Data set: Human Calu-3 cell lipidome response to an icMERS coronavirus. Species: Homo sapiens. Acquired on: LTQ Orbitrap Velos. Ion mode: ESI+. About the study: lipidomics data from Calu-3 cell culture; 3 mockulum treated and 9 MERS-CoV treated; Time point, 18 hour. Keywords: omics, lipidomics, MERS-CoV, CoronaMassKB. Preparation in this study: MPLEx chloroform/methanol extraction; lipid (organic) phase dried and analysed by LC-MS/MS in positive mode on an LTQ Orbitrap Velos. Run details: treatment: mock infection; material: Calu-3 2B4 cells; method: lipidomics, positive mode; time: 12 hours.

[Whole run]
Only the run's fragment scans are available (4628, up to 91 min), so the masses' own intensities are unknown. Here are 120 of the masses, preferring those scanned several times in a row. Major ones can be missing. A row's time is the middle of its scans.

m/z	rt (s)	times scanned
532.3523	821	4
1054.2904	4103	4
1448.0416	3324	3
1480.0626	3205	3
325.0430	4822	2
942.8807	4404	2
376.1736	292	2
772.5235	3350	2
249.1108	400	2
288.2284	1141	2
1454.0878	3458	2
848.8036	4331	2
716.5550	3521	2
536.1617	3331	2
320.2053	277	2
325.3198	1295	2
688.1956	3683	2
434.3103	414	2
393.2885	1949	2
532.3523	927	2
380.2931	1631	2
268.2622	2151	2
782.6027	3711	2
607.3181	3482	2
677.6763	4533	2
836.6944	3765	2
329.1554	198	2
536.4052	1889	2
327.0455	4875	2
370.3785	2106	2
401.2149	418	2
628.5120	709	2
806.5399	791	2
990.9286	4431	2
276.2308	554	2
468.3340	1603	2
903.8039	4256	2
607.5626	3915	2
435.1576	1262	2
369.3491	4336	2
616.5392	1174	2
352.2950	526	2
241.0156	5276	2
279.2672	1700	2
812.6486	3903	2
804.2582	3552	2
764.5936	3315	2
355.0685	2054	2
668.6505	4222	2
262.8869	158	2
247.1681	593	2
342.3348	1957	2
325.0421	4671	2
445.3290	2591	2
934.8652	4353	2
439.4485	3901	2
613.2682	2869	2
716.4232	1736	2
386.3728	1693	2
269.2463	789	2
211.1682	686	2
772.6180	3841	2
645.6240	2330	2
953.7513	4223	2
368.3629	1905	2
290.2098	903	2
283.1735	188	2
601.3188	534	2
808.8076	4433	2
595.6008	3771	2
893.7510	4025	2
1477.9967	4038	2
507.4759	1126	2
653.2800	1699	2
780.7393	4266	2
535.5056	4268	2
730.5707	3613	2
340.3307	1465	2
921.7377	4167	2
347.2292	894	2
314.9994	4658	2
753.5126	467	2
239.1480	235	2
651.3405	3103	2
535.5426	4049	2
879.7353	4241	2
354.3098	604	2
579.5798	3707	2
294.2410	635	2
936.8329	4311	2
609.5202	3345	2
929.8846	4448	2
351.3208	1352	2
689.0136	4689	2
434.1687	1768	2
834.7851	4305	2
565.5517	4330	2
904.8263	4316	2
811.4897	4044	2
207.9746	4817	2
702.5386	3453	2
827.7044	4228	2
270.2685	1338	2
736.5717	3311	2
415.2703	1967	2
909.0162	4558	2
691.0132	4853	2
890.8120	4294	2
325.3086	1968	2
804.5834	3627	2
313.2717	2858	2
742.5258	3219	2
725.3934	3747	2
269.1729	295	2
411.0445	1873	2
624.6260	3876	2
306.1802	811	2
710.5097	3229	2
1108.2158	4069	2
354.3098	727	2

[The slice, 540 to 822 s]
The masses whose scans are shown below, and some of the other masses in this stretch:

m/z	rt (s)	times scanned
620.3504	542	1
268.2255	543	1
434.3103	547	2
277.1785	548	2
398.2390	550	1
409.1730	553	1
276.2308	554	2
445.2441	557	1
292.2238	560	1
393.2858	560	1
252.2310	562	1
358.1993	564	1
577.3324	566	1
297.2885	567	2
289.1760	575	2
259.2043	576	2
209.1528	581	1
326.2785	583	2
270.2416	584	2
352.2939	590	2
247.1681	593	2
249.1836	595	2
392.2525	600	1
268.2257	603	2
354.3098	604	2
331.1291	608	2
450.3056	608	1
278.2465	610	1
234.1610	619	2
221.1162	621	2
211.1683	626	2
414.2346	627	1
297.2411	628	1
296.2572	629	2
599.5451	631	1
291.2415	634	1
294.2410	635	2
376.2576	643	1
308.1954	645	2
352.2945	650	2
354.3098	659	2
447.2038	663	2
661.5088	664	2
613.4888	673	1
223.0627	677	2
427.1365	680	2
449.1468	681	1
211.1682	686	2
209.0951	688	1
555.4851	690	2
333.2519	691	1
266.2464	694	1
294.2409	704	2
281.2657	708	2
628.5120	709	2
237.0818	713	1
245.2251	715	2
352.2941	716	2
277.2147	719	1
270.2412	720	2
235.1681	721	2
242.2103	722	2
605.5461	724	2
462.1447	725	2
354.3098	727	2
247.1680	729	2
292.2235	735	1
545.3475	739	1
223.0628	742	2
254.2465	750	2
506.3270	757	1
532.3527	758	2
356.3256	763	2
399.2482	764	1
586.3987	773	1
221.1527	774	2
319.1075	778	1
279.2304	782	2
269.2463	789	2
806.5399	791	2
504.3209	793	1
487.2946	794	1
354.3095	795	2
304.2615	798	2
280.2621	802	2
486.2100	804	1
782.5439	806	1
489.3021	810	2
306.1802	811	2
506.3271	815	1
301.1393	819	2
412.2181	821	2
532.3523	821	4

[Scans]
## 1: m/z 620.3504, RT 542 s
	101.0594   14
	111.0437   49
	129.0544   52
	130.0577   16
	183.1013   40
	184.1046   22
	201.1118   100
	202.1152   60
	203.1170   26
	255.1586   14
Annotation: Tentatively (AA-BD)3 cyclic, O=C1CCCCC(=O)OCCCCOC(=O)CCCCC(=O)OCCCCOC(=O)CCCCC(=O)OCCCCO1 or a related isomer (C30H48O12, [M+NH4]+). What was isolated is the M+2 isotope of that ion. Estimated probability 0.50.

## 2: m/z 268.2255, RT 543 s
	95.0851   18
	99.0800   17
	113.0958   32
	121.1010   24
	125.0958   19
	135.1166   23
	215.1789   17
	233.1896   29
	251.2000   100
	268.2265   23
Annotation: Composition C16H30NO2+; not identified further. Estimated probability 0.99.
Peaks:
  95.0851 = C7H11+
  99.0800 = C6H11O+
  113.0958 = C7H13O+
  121.1010 = C9H13+
  125.0958 = C8H13O+
  135.1166 = C10H15+
  215.1789 = C16H23+
  233.1896 = C16H25O+
  251.2000 = C16H27O2+
  268.2265 = precursor

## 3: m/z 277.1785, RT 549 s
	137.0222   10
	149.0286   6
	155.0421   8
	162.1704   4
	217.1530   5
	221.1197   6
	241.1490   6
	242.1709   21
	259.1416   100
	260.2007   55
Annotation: Tentative composition C17H25O3+. This scan alone may not settle the call. Much of the strong signal is not assigned to this ion.

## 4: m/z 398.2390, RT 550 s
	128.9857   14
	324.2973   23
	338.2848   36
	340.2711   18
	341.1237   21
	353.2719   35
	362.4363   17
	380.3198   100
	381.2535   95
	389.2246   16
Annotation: Tentative composition C21H33N3NaO3+. Another ion of the same compound would help confirm this.

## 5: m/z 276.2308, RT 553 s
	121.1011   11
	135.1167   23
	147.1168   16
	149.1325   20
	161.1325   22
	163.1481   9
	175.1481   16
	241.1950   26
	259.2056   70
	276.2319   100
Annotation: Composition C18H30NO+; not identified further. Estimated probability 0.98.
Peaks:
  121.1011 = C9H13+
  135.1167 = C10H15+
  147.1168 = C11H15+
  149.1325 = C11H17+
  161.1325 = C12H17+
  163.1481 = C12H19+
  175.1481 = C13H19+
  241.1950 = C18H25+
  259.2056 = C18H27O+
  276.2319 = precursor

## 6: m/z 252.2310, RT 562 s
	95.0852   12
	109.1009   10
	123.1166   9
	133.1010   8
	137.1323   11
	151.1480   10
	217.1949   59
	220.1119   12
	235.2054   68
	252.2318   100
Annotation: Composition C16H30NO+; not identified further. Estimated probability 0.98. Class: Fatty Acyls.
Peaks:
  95.0852 = C7H11+
  109.1009 = C8H13+
  123.1166 = C9H15+
  133.1010 = C10H13+
  137.1323 = C10H17+
  151.1480 = C11H19+
  217.1949 = C16H25+
  235.2054 = C16H27O+
  252.2318 = precursor

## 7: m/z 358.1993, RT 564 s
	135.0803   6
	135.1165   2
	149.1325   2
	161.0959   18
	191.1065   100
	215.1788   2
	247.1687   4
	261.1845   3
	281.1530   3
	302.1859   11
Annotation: Composition C21H28NO4+; not identified further. Estimated probability 1.00. Class: Benzene and substituted derivatives.
Peaks:
  135.0803 = C9H11O+
  161.0959 = C11H13O+
  191.1065 = C12H15O2+
  247.1687 = C16H23O2+
  302.1859 = C19H26O3+•

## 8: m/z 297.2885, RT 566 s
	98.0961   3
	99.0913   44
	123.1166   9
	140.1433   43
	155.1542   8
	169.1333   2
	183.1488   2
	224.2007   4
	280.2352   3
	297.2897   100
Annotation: Likely formula C18H36N2O ([M+H]+, ion C18H37N2O+). Estimated probability 0.86.
Peaks:
  98.0961 = C6H12N+
  99.0913 = C5H11N2+
  123.1166 = C9H15+
  140.1433 = C9H18N+
  155.1542 = C9H19N2+
  169.1333 = C9H17N2O+
  183.1488 = C10H19N2O+
  224.2007 = C14H26NO+
  297.2897 = precursor
Chance of each structure for C18H36N2O [M+H]+:
  N-(2,2,6,6-tetramethylpiperidin-4-yl)nonanamide, CCCCCCCCC(=O)NC1CC(C)(C)NC(C)(C)C1 (16%)
  CC1(C)CC(OC2CC(C)(C)NC(C)(C)C2)CC(C)(C)N1 (14%)
  CC1(C)CCCC(C)(C)N1N1C(C)(C)CC(O)CC1(C)C (10%)
  other (60%)

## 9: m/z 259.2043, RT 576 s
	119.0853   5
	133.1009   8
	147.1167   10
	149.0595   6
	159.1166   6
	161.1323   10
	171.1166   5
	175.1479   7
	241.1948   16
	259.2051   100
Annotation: Composition C18H27O+; not identified further. Estimated probability 1.00.
Peaks:
  119.0853 = C9H11+
  133.1009 = C10H13+
  147.1167 = C11H15+
  159.1166 = C12H15+
  161.1323 = C12H17+
  171.1166 = C13H15+
  175.1479 = C13H19+
  241.1948 = C18H25+
  259.2051 = precursor

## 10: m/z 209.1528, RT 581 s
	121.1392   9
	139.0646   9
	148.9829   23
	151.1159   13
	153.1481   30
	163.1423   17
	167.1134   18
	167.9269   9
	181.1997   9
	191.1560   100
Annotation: Tentative composition C13H21O2+. This scan alone may not settle the call. Much of the strong signal is not assigned to this ion.

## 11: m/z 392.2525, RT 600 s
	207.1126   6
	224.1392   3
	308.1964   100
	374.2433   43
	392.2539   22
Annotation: Likely formula C21H33N3O4 ([M+H]+, ion C21H34N3O4+). Estimated probability 0.99. Class: Benzene and substituted derivatives.
Peaks:
  207.1126 = C11H15N2O2+
  308.1964 = C16H26N3O3+
  374.2433 = C21H32N3O3+
  392.2539 = precursor
Chance of each structure for C21H33N3O4 [M+H]+:
  CC(C)(C)C(=O)Nc1cc(NC(=O)C(C)(C)C)c(O)c(NC(=O)C(C)(C)C)c1 (in silico) (4%)
  CC(C)CC(=O)Nc1cc(NC(=O)CC(C)C)c(O)c(NC(=O)CC(C)C)c1 (in silico) (4%)
  CCCCC(=O)Nc1cc(NC(=O)CCCC)c(O)c(NC(=O)CCCC)c1 (in silico) (3%)
  other (89%)

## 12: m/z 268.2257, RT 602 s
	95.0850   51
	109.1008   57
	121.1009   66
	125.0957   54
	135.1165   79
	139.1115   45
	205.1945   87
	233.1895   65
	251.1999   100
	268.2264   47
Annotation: Composition C16H30NO2+; not identified further. Estimated probability 0.99.
Peaks:
  95.0850 = C7H11+
  109.1008 = C8H13+
  121.1009 = C9H13+
  125.0957 = C8H13O+
  135.1165 = C10H15+
  139.1115 = C9H15O+
  205.1945 = C15H25+
  233.1895 = C16H25O+
  251.1999 = C16H27O2+
  268.2264 = precursor

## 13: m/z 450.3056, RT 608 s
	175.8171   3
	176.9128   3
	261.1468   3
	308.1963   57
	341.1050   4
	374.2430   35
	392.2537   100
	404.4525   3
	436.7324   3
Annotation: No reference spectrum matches. Formula: undetermined.

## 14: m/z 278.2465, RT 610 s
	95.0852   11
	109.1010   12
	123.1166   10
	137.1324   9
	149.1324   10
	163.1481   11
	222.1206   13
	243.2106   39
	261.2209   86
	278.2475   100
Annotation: Composition C18H32NO+; not identified further. Estimated probability 0.98.
Peaks:
  95.0852 = C7H11+
  109.1010 = C8H13+
  123.1166 = C9H15+
  137.1324 = C10H17+
  149.1324 = C11H17+
  163.1481 = C12H19+
  243.2106 = C18H27+
  261.2209 = C18H29O+
  278.2475 = precursor

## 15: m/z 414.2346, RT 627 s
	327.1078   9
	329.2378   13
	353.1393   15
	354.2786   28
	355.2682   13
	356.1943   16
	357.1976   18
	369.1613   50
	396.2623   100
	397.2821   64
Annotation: Composition C21H33N3NaO4+; not identified further. Another ion of the same compound would help confirm this.

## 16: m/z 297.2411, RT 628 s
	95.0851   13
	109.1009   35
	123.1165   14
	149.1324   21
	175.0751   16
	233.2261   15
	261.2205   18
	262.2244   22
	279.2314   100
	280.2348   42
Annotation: Likely formula C18H32O3 ([M+H]+, ion C18H33O3+). Estimated probability 0.82.
Peaks:
  95.0851 = C7H11+
  109.1009 = C8H13+
  123.1165 = C9H15+
  149.1324 = C11H17+
  233.2261 = C17H29+
  261.2205 = C18H29O+
  279.2314 = C18H31O2+

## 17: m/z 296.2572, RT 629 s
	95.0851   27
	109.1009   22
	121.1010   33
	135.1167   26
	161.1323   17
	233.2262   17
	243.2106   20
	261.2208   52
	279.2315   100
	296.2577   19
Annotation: Composition C18H34NO2+; not identified further. Estimated probability 1.00.
Peaks:
  95.0851 = C7H11+
  109.1009 = C8H13+
  121.1010 = C9H13+
  135.1167 = C10H15+
  161.1323 = C12H17+
  233.2262 = C17H29+
  243.2106 = C18H27+
  261.2208 = C18H29O+
  279.2315 = C18H31O2+
  296.2577 = precursor

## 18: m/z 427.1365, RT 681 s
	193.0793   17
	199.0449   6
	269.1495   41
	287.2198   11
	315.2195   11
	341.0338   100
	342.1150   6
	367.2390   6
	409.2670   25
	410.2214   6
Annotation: Tentative composition C23H23O8+. This scan alone may not settle the call. Much of the strong signal is not assigned to this ion.

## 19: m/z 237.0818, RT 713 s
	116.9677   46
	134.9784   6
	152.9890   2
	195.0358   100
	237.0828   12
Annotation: Likely inorganic or metal-containing ion. Estimated probability 0.93.

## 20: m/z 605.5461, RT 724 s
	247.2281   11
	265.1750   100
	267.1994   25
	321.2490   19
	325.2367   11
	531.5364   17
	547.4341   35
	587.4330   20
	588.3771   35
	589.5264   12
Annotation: Composition C39H73O4+; not identified further. This scan alone may not settle the call.

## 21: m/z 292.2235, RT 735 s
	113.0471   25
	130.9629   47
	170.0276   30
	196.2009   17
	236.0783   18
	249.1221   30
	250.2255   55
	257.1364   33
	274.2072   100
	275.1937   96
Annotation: Tentative composition C16H31NNaO2+. Another ion of the same compound would help confirm this. Much of the strong signal is not assigned to this ion.

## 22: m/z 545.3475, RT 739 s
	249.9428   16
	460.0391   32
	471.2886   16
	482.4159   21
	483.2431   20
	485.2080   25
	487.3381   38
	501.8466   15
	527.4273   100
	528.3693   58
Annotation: Tentative composition C31H50N2O4P+. Another ion of the same compound would help confirm this. Much of the strong signal is not assigned to this ion.

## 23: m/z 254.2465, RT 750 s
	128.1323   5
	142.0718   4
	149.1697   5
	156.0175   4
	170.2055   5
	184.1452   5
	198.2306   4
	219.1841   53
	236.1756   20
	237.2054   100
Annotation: Composition C16H32NO+; not identified further. This scan alone may not settle the call. Much of the strong signal is not assigned to this ion.

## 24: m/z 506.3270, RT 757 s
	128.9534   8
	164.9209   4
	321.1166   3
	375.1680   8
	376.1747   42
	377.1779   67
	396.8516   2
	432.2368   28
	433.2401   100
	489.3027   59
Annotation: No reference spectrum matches. Formula candidates: C29H48NO4S+, score 0.46; C23H49NNaO9+, score 0.14. Mass differences fit NH3 to 489.3027.

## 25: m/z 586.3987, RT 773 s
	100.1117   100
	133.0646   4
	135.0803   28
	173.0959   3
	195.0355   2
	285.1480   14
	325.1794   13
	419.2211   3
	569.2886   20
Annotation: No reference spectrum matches. Formula candidates: C35H57NO4P+, score 0.17. By mass alone: 135.0803 C9H11O+, 100.1117 C6H14N+.

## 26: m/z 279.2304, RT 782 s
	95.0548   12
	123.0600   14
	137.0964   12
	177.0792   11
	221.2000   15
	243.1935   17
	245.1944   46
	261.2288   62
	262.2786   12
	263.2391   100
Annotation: Composition C18H31O2+; not identified further. This scan alone may not settle the call. Much of the strong signal is not assigned to this ion.

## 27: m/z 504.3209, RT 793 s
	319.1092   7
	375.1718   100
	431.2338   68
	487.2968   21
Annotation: Tentative composition C29H47NO4P+. Estimated probability 0.59.
Peaks:
  319.1092 = C17H20O4P+
  375.1718 = C21H28O4P+
  431.2338 = C25H36O4P+
  487.2968 = C29H44O4P+
Chance of each structure for C29H43O4P [M+NH4]+:
  CC(C)(C)c1cc2c(c(C(C)(C)C)c1)OP(=O)(O)Oc1c(cc(C(C)(C)C)cc1C(C)(C)C)C2 (47%)
  other (53%)

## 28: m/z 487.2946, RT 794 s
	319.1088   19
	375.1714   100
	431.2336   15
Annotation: Tentatively CC(C)(C)c1cc2c(c(C(C)(C)C)c1)OP(=O)(O)Oc1c(cc(C(C)(C)C)cc1C(C)(C)C)C2 (C29H43O4P, [M+H]+). Estimated probability 0.54. Class: Organic phosphoric acids and derivatives.
Peaks:
  319.1088 = C17H20O4P+
  375.1714 = C21H28O4P+
  431.2336 = C25H36O4P+
Chance of each structure for C29H43O4P [M+H]+:
  CC(C)(C)c1cc2c(c(C(C)(C)C)c1)OP(=O)(O)Oc1c(cc(C(C)(C)C)cc1C(C)(C)C)C2 (54%)
  CC(C)(C)c1ccc2c(C(C)(C)C)c1Cc1c(C(C)(C)C)ccc(c1C(C)(C)C)OP(=O)(O)O2 (4%)
  COP1(=O)Oc2c(cc(C(C)(C)C)cc2C(C)(C)C)-c2cc(C(C)(C)C)cc(C(C)(C)C)c2O1 (4%)
  CC(C)(C)c1cc2c(c(C(C)(C)C)c1)Cc1c(cc(C(C)(C)C)cc1C(C)(C)C)OP(=O)(O)O2 (4%)
  other (34%)

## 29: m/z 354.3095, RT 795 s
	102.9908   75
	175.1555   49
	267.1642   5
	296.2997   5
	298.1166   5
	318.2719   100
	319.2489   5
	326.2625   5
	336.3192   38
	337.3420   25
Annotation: Likely siloxane background ion. This scan alone may not settle the call. Estimated probability 0.93.

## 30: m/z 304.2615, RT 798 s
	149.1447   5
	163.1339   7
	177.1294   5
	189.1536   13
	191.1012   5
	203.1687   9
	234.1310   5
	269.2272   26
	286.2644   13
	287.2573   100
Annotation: Tentative composition C20H34NO+. Much of the strong signal is not assigned to this ion.

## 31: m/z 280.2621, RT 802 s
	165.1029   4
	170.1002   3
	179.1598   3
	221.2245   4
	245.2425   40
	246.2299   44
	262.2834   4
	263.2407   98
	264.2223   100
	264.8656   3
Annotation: Tentative composition C18H34NO+. Much of the strong signal is not assigned to this ion.

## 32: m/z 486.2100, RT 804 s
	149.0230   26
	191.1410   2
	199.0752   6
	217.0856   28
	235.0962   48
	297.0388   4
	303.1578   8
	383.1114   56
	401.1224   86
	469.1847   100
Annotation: Likely formula C26H28O8 ([M+NH4]+, ion C26H32NO8+). Estimated probability 0.79.
Peaks:
  149.0230 = C8H5O3+
  199.0752 = C13H11O2+
  217.0856 = C13H13O3+
  235.0962 = C13H15O4+
  297.0388 = C16H9O6+
  303.1578 = C18H23O4+
  383.1114 = C21H19O7+
  401.1224 = C21H21O8+
  469.1847 = C26H29O8+
Chance of each structure for C26H28O8 [M+NH4]+:
  CC1(C)COC(=O)c2cccc(c2)C(=O)OCC(C)(C)COC(=O)c2cccc(c2)C(=O)OC1 (17%)
  CC1(C)COC(=O)c2ccc(cc2)C(=O)OCC(C)(C)COC(=O)c2ccc(cc2)C(=O)OC1 (16%)
  O=C1OCCCCCOC(=O)c2ccc(cc2)C(=O)OCCCCCOC(=O)c2ccc1cc2 (15%)
  CC1(C)COC(=O)c2ccccc2C(=O)OCC(C)(C)COC(=O)c2ccccc2C(=O)OC1 (4%)
  other (48%)

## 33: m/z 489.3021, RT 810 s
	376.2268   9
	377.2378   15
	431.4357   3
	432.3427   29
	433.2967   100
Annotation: Tentative composition C29H44O4P+. What was isolated is the M+2 isotope of that ion.

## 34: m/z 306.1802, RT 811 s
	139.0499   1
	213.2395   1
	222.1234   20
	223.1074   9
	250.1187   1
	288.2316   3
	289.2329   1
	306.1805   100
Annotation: Likely formula C16H23N3O3 ([M+H]+, ion C16H24N3O3+). Estimated probability 0.75.
Peaks:
  139.0499 = C6H7N2O2+
  222.1234 = C11H16N3O2+
  223.1074 = C11H15N2O3+
  306.1805 = precursor

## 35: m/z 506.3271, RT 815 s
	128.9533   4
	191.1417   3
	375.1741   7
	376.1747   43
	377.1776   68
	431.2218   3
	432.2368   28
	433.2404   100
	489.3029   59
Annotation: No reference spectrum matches. Formula candidates: C32H45ClN3+, score 0.15. Mass differences fit NH3 to 489.3029.

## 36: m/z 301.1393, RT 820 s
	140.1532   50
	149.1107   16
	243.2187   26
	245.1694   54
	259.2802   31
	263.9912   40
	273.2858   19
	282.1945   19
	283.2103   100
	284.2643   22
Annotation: Tentative composition C16H22NaO4+. This scan alone may not settle the call. Much of the strong signal is not assigned to this ion.

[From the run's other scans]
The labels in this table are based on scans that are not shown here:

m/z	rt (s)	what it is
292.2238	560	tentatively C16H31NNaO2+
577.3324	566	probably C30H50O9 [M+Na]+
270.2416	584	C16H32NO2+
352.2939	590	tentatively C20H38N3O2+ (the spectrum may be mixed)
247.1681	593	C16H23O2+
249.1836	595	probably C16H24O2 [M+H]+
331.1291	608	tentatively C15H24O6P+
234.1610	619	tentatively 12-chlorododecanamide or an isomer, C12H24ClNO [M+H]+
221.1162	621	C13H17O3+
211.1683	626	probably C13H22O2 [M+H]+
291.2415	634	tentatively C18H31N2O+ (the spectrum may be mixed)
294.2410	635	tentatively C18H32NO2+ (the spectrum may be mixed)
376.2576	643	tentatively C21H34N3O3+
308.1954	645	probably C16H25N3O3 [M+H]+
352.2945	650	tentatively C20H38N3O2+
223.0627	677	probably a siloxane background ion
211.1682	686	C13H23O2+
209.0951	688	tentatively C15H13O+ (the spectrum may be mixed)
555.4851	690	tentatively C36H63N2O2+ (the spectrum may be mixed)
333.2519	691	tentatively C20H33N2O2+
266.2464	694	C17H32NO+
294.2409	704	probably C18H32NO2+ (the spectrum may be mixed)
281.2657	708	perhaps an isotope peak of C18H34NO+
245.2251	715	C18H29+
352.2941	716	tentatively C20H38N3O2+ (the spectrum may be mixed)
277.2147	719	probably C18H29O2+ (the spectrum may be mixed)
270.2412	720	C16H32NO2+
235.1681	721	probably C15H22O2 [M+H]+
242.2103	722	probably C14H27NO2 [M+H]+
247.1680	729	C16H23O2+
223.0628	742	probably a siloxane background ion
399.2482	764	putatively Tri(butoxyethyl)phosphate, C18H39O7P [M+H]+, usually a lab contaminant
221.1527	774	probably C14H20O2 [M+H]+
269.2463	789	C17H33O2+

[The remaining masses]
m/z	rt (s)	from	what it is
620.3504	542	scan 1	perhaps an isotope peak of C30H52NO12+
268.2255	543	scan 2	C16H30NO2+
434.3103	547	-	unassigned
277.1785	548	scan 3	tentatively C17H25O3+ (the spectrum may be mixed)
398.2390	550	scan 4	tentatively C21H33N3NaO3+
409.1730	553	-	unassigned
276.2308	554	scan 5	C18H30NO+
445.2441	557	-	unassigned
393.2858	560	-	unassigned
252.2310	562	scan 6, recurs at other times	C16H30NO+ (perhaps background, or a peak's tail)
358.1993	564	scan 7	C21H28NO4+
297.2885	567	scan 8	probably C18H36N2O [M+H]+
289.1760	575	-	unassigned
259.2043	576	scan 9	C18H27O+
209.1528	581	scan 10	tentatively C13H21O2+ (the spectrum may be mixed)
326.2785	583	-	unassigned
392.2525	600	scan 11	probably C21H33N3O4 [M+H]+
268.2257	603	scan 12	C16H30NO2+
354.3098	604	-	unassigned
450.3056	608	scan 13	unassigned
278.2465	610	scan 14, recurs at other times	C18H32NO+ (perhaps background, or a peak's tail)
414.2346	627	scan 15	probably C21H33N3NaO4+
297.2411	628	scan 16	probably C18H32O3 [M+H]+
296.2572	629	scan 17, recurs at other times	C18H34NO2+ (perhaps background, or a peak's tail)
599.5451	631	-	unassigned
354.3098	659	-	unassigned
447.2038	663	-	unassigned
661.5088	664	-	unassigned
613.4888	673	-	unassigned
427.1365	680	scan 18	tentatively C23H23O8+ (the spectrum may be mixed)
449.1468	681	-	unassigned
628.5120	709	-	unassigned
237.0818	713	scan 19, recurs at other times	probably an inorganic or metal-containing ion (perhaps background, or a peak's tail)
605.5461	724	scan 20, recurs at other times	probably C39H73O4+ (perhaps background, or a peak's tail)
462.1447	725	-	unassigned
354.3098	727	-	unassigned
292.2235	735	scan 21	tentatively C16H31NNaO2+ (the spectrum may be mixed)
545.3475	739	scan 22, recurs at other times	tentatively C31H50N2O4P+ (the spectrum may be mixed) (perhaps background, or a peak's tail)
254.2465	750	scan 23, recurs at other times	probably C16H32NO+ (the spectrum may be mixed) (perhaps background, or a peak's tail)
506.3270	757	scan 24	unassigned
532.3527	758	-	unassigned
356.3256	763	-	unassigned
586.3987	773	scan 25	unassigned
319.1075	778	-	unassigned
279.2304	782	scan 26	probably C18H31O2+ (the spectrum may be mixed)
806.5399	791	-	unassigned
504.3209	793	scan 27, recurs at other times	tentatively C29H47NO4P+ (perhaps background, or a peak's tail)
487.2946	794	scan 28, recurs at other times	tentatively CC(C)(C)c1cc2c(c(C(C)(C)C)c1)OP(=O)(O)Oc1c(cc(C(C)(C)C)cc1C(C)(C)C)C2, C29H43O4P [M+H]+, usually a lab contaminant (perhaps background, or a peak's tail)
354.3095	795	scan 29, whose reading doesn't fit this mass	unassigned
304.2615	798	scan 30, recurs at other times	tentatively C20H34NO+ (the spectrum may be mixed) (perhaps background, or a peak's tail)
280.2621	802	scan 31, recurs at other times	tentatively C18H34NO+ (the spectrum may be mixed) (perhaps background, or a peak's tail)
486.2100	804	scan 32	probably C26H28O8 [M+NH4]+
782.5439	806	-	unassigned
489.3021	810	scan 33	perhaps an isotope peak of C29H44O4P+
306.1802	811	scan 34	probably C16H23N3O3 [M+H]+
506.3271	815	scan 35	unassigned
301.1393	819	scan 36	tentatively C16H22NaO4+ (the spectrum may be mixed)
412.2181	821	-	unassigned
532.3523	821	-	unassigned